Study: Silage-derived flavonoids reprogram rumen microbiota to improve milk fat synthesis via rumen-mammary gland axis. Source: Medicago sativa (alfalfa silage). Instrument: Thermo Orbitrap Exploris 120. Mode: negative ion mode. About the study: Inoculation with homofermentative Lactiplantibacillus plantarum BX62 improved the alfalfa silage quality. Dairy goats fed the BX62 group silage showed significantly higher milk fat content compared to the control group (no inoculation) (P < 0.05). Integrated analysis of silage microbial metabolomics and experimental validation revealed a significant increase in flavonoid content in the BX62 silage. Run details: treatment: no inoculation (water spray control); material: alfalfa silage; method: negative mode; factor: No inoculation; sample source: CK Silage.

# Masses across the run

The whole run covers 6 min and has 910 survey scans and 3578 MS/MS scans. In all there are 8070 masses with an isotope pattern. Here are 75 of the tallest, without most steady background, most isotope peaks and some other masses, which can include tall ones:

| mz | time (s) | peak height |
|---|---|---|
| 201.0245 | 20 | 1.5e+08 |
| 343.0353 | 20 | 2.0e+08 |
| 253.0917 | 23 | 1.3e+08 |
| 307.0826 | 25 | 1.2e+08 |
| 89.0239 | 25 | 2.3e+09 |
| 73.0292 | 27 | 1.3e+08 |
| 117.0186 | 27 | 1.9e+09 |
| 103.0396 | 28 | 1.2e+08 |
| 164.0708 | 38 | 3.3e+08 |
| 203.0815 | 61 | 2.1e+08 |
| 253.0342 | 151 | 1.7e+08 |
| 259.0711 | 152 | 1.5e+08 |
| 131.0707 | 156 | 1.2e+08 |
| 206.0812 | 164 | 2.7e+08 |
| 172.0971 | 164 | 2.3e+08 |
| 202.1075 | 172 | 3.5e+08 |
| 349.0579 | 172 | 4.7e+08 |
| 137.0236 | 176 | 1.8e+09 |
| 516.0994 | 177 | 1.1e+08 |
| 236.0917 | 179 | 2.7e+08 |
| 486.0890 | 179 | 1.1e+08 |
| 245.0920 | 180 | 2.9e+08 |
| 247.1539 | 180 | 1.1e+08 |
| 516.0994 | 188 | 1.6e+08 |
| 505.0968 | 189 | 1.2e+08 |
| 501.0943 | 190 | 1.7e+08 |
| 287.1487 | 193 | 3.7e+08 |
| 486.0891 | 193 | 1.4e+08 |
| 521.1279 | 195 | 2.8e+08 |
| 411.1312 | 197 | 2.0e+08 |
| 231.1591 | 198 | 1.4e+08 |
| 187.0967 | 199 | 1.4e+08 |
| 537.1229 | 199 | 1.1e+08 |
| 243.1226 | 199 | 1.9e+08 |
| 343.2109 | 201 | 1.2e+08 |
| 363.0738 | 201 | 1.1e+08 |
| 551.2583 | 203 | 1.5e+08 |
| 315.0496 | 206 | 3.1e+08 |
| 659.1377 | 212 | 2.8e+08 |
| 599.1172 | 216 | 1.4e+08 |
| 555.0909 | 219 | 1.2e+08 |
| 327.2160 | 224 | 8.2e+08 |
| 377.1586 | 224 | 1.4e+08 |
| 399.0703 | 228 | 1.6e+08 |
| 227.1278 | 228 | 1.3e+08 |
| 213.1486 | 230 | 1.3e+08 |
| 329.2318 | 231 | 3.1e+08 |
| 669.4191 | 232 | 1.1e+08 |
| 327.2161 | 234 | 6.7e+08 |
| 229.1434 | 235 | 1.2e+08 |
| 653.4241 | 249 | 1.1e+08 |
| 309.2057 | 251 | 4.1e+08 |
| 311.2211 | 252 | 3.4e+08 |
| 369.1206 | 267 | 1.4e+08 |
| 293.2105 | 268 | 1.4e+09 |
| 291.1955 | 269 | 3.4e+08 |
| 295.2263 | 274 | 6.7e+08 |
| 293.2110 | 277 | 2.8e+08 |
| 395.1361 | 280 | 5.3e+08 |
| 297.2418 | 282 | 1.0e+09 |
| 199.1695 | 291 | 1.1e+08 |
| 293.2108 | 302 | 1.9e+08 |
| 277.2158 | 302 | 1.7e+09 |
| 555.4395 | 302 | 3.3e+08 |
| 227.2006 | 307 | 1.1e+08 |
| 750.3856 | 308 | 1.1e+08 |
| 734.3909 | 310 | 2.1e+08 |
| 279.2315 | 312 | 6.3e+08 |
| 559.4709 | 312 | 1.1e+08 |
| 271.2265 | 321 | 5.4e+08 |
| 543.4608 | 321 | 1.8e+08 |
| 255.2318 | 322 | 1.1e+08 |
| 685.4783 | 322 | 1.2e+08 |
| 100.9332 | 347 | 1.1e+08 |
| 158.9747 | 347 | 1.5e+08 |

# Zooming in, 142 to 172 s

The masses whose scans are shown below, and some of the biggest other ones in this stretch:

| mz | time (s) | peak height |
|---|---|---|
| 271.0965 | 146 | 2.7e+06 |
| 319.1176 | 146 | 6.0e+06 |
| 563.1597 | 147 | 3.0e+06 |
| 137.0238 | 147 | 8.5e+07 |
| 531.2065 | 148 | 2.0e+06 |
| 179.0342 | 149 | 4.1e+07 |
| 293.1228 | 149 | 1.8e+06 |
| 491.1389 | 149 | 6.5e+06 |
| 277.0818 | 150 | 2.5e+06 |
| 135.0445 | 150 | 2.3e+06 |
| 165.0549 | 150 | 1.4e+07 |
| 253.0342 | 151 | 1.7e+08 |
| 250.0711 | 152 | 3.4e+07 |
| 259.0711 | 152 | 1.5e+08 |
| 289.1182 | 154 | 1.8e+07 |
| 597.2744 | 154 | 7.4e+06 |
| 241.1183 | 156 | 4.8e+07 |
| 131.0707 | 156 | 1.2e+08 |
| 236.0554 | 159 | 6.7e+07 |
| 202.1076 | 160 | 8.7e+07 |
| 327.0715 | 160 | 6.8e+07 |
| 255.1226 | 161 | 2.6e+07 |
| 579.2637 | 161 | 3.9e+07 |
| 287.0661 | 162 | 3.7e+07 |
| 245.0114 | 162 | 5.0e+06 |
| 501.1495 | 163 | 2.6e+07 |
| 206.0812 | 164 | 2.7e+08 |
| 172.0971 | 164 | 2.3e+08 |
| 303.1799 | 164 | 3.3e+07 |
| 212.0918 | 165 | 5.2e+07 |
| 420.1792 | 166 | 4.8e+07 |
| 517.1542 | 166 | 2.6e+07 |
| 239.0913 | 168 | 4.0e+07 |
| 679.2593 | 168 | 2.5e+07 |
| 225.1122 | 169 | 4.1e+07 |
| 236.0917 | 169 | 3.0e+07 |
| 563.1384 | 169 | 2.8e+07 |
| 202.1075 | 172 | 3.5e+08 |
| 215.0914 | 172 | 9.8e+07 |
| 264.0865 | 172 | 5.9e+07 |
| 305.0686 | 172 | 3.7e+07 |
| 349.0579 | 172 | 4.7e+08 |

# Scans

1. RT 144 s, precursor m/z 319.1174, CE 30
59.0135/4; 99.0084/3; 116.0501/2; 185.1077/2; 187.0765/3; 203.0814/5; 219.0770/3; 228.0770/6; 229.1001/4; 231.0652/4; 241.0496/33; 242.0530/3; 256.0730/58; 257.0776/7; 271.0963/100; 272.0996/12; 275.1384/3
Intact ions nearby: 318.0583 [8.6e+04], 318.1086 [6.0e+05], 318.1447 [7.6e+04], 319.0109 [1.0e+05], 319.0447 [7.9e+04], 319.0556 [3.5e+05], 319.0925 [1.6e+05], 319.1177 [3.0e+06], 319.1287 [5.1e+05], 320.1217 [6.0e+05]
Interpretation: Likely formula C17H20O6 ([M-H]-, ion C17H19O6-). Class: Stilbenes.
Structure candidates for C17H20O6 [M-H]-, most likely first: 0.46 1,2-bis(3-methoxy-4-oxidanyl-phenyl)propane-1,3-diol, COc1cc(C(O)C(CO)c2ccc(O)c(OC)c2)ccc1O | 0.05 2,2-bis(4-hydroxy-3-methoxyphenyl)propane-1,3-diol, COc1cc(C(CO)(CO)c2ccc(O)c(OC)c2)ccc1O | 0.04 guaiacylglycerol-beta-guaiacyl ether, COc1cc(C(O)C(CO)Oc2ccccc2OC)ccc1O | 0.04 COc1cc(C(CO)C(O)c2ccc(O)c(CO)c2)ccc1O | 0.41 something else
Peak formulas, by exact mass: 271.0963 C16H15O4- | 256.0730 C15H12O4-• | 241.0496 C14H9O4- | 59.0135 C2H3O2-

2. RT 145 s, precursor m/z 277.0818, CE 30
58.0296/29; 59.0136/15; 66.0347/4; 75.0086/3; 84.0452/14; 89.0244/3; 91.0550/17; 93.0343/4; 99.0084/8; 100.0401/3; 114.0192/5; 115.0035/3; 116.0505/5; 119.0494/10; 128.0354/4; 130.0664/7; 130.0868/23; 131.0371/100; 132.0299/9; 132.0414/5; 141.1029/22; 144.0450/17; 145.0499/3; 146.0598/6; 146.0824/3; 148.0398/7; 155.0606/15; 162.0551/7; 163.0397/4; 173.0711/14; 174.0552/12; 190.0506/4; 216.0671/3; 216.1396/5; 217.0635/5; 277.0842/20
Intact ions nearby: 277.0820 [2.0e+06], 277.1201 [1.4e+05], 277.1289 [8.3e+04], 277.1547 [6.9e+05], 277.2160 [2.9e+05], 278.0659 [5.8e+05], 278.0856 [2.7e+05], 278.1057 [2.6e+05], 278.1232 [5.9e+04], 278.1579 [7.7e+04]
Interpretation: Likely formula C13H14N2O5 ([M-H]-, ion C13H13N2O5-).
Peak formulas, by exact mass: 277.0842 precursor | 190.0506 C10H8NO3- | 174.0552 C10H8NO2- | 173.0711 C10H9N2O- | 163.0397 C9H7O3- | 162.0551 C9H8NO2- | 155.0606 C10H7N2- | 148.0398 C8H6NO2- | 146.0598 C9H8NO- | 144.0450 C9H6NO- | 132.0299 C4H6NO4- | 131.0371 C8H5NO-• | 130.0664 C9H8N- | 119.0494 C8H7O- | 116.0505 C8H6N- | 114.0192 C4H4NO3- | 99.0084 C4H3O3- | 91.0550 C7H7- | 84.0452 C4H6NO- | 59.0136 C2H3O2- | 58.0296 C2H4NO-

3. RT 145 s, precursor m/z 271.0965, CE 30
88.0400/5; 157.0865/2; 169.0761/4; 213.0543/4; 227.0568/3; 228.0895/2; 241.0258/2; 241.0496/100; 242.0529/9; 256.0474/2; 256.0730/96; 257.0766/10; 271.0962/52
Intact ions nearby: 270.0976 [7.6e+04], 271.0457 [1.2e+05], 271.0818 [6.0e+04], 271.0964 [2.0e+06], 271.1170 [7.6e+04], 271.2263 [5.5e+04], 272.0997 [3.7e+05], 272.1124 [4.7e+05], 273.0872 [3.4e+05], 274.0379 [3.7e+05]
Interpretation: Likely formula C16H16O4 ([M-H]-, ion C16H15O4-).
Peak formulas, by exact mass: 271.0962 precursor | 256.0730 C15H12O4-• | 241.0496 C14H9O4- | 213.0543 C13H9O3-

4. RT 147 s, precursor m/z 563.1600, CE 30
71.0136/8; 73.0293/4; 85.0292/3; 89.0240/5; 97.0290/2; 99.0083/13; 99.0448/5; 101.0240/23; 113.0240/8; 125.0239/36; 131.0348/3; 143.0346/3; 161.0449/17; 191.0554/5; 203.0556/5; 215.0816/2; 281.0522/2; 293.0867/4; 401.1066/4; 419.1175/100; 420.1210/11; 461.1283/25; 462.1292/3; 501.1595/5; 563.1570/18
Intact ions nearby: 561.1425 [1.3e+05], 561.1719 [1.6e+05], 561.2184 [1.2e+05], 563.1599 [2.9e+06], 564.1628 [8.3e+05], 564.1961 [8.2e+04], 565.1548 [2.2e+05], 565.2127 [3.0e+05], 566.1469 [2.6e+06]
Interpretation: The ion is C23H31O16-.
Peak formulas, by exact mass: 563.1570 precursor | 501.1595 C22H29O13- | 461.1283 C19H25O13- | 419.1175 C17H23O12- | 401.1066 C17H21O11- | 293.0867 C11H17O9- | 203.0556 C8H11O6- | 191.0554 C7H11O6- | 161.0449 C6H9O5- | 125.0239 C6H5O3- | 113.0240 C5H5O3- | 101.0240 C4H5O3- | 99.0448 C5H7O2- | 99.0083 C4H3O3- | 89.0240 C3H5O3- | 71.0136 C3H3O2-

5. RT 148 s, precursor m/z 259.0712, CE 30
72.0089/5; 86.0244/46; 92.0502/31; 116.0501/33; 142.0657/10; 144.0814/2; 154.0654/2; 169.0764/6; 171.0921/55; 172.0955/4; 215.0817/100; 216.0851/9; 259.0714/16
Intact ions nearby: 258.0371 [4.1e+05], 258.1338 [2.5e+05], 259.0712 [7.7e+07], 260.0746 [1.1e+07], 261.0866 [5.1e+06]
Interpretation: Appears at about the same time as scan 2, and together they fit one molecule, C13H14N2O5, as [M-H]- there and [M-H-H2O]- here. The ion is then C13H11N2O4-.
Peak formulas, by exact mass: 259.0714 precursor | 215.0817 C12H11N2O2- | 171.0921 C11H11N2- | 169.0764 C11H9N2- | 142.0657 C10H8N- | 116.0501 C8H6N- | 92.0502 C6H6N- | 86.0244 C3H4NO2- | 72.0089 C2H2NO2-

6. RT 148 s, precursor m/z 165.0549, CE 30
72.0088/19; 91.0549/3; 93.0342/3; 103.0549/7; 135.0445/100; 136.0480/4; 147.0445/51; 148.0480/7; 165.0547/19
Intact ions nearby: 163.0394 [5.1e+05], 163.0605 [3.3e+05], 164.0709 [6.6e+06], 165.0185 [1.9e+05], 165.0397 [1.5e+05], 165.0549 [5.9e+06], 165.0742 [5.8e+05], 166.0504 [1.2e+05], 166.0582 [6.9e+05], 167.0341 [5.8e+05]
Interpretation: The ion is C9H9O3-.
Peak formulas, by exact mass: 165.0547 precursor | 147.0445 C9H7O2- | 135.0445 C8H7O2- | 103.0549 C8H7-

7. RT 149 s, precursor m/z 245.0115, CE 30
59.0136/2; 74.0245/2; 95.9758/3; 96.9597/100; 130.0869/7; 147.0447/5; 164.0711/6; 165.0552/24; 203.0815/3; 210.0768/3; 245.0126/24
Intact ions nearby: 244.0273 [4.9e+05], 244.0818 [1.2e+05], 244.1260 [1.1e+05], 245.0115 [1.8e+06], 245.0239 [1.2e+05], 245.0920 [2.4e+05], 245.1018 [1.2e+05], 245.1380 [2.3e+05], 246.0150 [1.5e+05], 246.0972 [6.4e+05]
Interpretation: Likely formula C9H10O6S ([M-H]-, ion C9H9O6S-).
Peak formulas, by exact mass: 245.0126 precursor | 165.0552 C9H9O3- | 147.0447 C9H7O2- | 96.9597 HO4S-

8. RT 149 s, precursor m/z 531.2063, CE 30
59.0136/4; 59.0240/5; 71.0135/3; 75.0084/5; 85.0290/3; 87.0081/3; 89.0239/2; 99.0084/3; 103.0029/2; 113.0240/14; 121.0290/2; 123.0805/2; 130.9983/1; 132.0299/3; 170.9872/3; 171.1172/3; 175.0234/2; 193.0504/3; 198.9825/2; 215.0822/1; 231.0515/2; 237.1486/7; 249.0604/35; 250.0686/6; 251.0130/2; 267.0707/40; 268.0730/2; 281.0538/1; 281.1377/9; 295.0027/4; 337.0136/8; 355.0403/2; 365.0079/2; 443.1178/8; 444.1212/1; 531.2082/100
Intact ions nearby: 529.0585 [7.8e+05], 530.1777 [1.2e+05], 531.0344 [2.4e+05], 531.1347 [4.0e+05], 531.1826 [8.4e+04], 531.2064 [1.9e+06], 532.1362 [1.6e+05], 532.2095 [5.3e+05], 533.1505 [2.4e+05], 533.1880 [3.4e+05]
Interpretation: The ion is C24H35O13-.
Peak formulas, by exact mass: 531.2082 precursor | 443.1178 C19H23O12- | 281.1377 C15H21O5- | 267.0707 C9H15O9- | 249.0604 C9H13O8- | 237.1486 C14H21O3- | 193.0504 C10H9O4- | 175.0234 C6H7O6- | 171.1172 C13H15- | 123.0805 C8H11O- | 121.0290 C7H5O2- | 113.0240 C5H5O3- | 103.0029 C3H3O4- | 99.0084 C4H3O3- | 89.0239 C3H5O3- | 87.0081 C3H3O3- | 85.0290 C4H5O2- | 75.0084 C2H3O3- | 71.0135 C3H3O2- | 59.0136 C2H3O2-

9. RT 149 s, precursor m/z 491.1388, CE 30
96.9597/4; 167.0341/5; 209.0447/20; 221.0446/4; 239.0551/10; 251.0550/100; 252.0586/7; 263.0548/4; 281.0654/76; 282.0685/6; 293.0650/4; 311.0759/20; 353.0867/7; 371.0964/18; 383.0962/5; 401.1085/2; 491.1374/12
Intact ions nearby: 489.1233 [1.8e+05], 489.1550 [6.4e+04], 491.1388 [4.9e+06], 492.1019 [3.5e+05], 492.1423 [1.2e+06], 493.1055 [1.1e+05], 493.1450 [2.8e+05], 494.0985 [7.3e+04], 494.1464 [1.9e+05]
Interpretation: Likely formula C20H28O14 ([M-H]-, ion C20H27O14-). Class: Organooxygen compounds.
Structure candidates for C20H28O14 [M-H]-, most likely first: 0.49 CC(=O)c1c(O)c(C2OC(CO)C(O)C(O)C2O)c(O)c(C2OC(CO)C(O)C(O)C2O)c1O | 0.51 something else
Peak formulas, by exact mass: 491.1374 precursor | 383.0962 C17H19O10- | 371.0964 C16H19O10- | 353.0867 C16H17O9- | 311.0759 C14H15O8- | 293.0650 C14H13O7- | 281.0654 C13H13O7- | 263.0548 C13H11O6- | 251.0550 C12H11O6- | 239.0551 C11H11O6- | 209.0447 C10H9O5- | 167.0341 C8H7O4-

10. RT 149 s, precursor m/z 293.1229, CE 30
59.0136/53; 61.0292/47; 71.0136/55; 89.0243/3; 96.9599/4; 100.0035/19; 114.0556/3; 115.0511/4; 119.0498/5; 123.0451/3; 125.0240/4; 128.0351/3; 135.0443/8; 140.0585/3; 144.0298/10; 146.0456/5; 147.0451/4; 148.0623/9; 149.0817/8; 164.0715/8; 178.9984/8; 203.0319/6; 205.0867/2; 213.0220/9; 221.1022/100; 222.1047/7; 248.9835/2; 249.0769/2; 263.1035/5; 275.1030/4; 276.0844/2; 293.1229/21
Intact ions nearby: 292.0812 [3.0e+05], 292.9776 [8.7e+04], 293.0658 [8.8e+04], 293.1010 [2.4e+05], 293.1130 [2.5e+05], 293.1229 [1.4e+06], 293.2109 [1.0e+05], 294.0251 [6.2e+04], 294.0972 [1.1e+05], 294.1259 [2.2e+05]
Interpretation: The ion is C12H21O8-.
Peak formulas, by exact mass: 293.1229 precursor | 221.1022 C9H17O6- | 149.0817 C6H13O4- | 135.0443 C8H7O2- | 119.0498 C8H7O- | 71.0136 C3H3O2- | 61.0292 C2H5O2- | 59.0136 C2H3O2-

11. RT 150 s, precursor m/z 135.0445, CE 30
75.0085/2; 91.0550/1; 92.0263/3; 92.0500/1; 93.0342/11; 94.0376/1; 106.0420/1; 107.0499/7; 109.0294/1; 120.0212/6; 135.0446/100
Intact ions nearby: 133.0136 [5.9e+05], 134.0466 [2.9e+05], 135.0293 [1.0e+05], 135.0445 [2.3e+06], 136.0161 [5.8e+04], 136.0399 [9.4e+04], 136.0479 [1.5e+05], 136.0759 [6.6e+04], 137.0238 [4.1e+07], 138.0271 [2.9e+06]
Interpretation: The ion is C8H7O2-.
Peak formulas, by exact mass: 135.0446 precursor | 120.0212 C7H4O2-• | 109.0294 C6H5O2- | 107.0499 C7H7O- | 93.0342 C6H5O- | 92.0263 C6H4O-• | 91.0550 C7H7-

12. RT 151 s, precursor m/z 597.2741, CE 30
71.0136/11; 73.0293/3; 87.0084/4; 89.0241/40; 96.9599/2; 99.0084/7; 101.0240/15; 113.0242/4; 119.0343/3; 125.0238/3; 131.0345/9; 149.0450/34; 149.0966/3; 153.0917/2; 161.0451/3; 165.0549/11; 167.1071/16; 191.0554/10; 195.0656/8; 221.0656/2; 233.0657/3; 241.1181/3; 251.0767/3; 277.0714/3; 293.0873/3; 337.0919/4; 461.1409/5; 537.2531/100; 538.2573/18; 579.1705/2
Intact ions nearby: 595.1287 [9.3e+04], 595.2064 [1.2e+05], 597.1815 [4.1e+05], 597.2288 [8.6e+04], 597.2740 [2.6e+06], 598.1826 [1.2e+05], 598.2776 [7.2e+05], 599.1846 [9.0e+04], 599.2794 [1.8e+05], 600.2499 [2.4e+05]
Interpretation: Likely formula C24H42O13 ([M+CH3COO]-, ion C26H45O15-).
Peak formulas, by exact mass: 537.2531 C24H41O13- | 195.0656 C10H11O4- | 191.0554 C7H11O6- | 167.1071 C10H15O2- | 165.0549 C9H9O3- | 149.0450 C5H9O5- | 131.0345 C5H7O4- | 101.0240 C4H5O3- | 99.0084 C4H3O3- | 89.0241 C3H5O3- | 87.0084 C3H3O3- | 71.0136 C3H3O2-

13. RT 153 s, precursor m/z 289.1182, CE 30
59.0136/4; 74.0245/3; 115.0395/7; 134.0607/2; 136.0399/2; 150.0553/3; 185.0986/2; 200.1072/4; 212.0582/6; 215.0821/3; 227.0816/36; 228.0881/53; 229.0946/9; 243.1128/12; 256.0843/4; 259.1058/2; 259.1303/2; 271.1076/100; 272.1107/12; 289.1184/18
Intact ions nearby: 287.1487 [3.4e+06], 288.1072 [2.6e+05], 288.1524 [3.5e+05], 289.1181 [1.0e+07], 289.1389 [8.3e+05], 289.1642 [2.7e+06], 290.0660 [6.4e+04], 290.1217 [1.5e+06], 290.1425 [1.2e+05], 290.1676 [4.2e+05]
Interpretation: The ion is C15H17N2O4-.
Peak formulas, by exact mass: 289.1184 precursor | 271.1076 C15H15N2O3- | 243.1128 C14H15N2O2- | 227.0816 C13H11N2O2- | 115.0395 C5H7O3- | 59.0136 C2H3O2-

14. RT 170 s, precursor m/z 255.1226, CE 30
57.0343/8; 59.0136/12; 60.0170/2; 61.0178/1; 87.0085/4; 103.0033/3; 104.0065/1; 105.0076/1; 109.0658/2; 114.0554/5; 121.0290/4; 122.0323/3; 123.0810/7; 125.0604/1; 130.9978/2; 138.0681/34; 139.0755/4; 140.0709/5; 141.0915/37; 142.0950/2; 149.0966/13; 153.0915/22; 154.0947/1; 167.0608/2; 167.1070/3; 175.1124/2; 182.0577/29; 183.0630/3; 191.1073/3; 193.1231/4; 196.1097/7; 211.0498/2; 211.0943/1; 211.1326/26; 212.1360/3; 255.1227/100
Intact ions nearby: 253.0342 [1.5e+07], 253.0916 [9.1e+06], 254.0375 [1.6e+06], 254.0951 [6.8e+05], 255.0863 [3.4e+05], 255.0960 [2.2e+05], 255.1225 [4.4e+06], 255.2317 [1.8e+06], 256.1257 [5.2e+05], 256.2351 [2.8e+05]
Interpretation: The ion is C13H19O5-.
Peak formulas, by exact mass: 255.1227 precursor | 211.1326 C12H19O3- | 196.1097 C11H16O3-• | 193.1231 C12H17O2- | 191.1073 C12H15O2- | 182.0577 C9H10O4-• | 175.1124 C12H15O- | 167.1070 C10H15O2- | 153.0915 C9H13O2- | 149.0966 C10H13O- | 141.0915 C8H13O2- | 139.0755 C8H11O2- | 138.0681 C8H10O2-• | 130.9978 C4H3O5- | 123.0810 C8H11O- | 121.0290 C7H5O2- | 109.0658 C7H9O- | 103.0033 C3H3O4- | 87.0085 C3H3O3- | 59.0136 C2H3O2- | 57.0343 C3H5O-

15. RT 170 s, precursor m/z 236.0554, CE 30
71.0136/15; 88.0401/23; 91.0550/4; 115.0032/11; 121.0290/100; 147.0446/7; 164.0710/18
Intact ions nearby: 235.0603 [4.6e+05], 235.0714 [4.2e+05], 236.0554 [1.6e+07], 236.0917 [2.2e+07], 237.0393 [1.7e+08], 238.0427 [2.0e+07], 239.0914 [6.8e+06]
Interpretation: Likely formula C11H11NO5 ([M-H]-, ion C11H10NO5-).
Structure candidates for C11H11NO5 [M-H]-, most likely first: 0.28 Benzoyl-aspartic acid, O=C(O)CC(NC(=O)c1ccccc1)C(=O)O | 0.72 something else
Peak formulas, by exact mass: 164.0710 C9H10NO2- | 147.0446 C9H7O2- | 121.0290 C7H5O2- | 115.0032 C4H3O4- | 88.0401 C3H6NO2- | 71.0136 C3H3O2-

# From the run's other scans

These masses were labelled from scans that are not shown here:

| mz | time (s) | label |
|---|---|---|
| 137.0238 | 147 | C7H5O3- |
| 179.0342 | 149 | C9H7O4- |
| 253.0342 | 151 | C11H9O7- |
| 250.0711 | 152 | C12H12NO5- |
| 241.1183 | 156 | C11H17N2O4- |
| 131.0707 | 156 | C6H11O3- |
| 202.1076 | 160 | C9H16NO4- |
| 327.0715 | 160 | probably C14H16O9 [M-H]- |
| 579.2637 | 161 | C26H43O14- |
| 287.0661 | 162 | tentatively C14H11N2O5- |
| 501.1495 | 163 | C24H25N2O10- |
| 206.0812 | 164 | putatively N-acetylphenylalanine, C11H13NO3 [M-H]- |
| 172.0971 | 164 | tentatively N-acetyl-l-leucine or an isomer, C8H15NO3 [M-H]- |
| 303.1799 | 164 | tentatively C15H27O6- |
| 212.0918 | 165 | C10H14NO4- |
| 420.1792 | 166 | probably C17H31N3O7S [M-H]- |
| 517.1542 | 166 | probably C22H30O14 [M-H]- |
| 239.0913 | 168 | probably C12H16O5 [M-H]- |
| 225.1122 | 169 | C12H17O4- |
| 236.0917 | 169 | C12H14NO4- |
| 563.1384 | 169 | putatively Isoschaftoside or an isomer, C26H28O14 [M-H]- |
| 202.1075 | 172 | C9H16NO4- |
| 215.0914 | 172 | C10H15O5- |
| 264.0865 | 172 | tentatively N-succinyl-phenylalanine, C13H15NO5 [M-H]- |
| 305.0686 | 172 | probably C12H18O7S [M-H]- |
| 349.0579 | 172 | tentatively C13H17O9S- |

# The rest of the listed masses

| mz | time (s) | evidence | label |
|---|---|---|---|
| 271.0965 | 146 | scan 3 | probably C16H16O4 [M-H]- |
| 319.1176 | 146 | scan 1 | probably C17H20O6 [M-H]- |
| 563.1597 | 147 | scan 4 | C23H31O16- |
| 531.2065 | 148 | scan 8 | C24H35O13- |
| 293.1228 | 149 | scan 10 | C12H21O8- |
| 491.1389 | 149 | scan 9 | probably C20H28O14 [M-H]- |
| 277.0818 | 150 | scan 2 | probably C13H14N2O5 [M-H]- |
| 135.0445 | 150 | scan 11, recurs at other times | C8H7O2- (perhaps background, or a peak's tail) |
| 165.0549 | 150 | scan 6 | C9H9O3- |
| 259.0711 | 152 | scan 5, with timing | probably [M-H-H2O]- of the molecule that gives 277.0818 (C13H14N2O5) |
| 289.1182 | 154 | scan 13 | C15H17N2O4- |
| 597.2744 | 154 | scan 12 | probably C24H42O13 [M+CH3COO]- |
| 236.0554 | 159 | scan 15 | probably C11H11NO5 [M-H]- |
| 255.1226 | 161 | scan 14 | C13H19O5- |
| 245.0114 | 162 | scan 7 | probably C9H10O6S [M-H]- |
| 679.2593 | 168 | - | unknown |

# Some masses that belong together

- At 150 s, 2 masses probably come from one molecule, C13H14N2O5: 277.0818 [M-H]- and 259.0711 [M-H-H2O]-.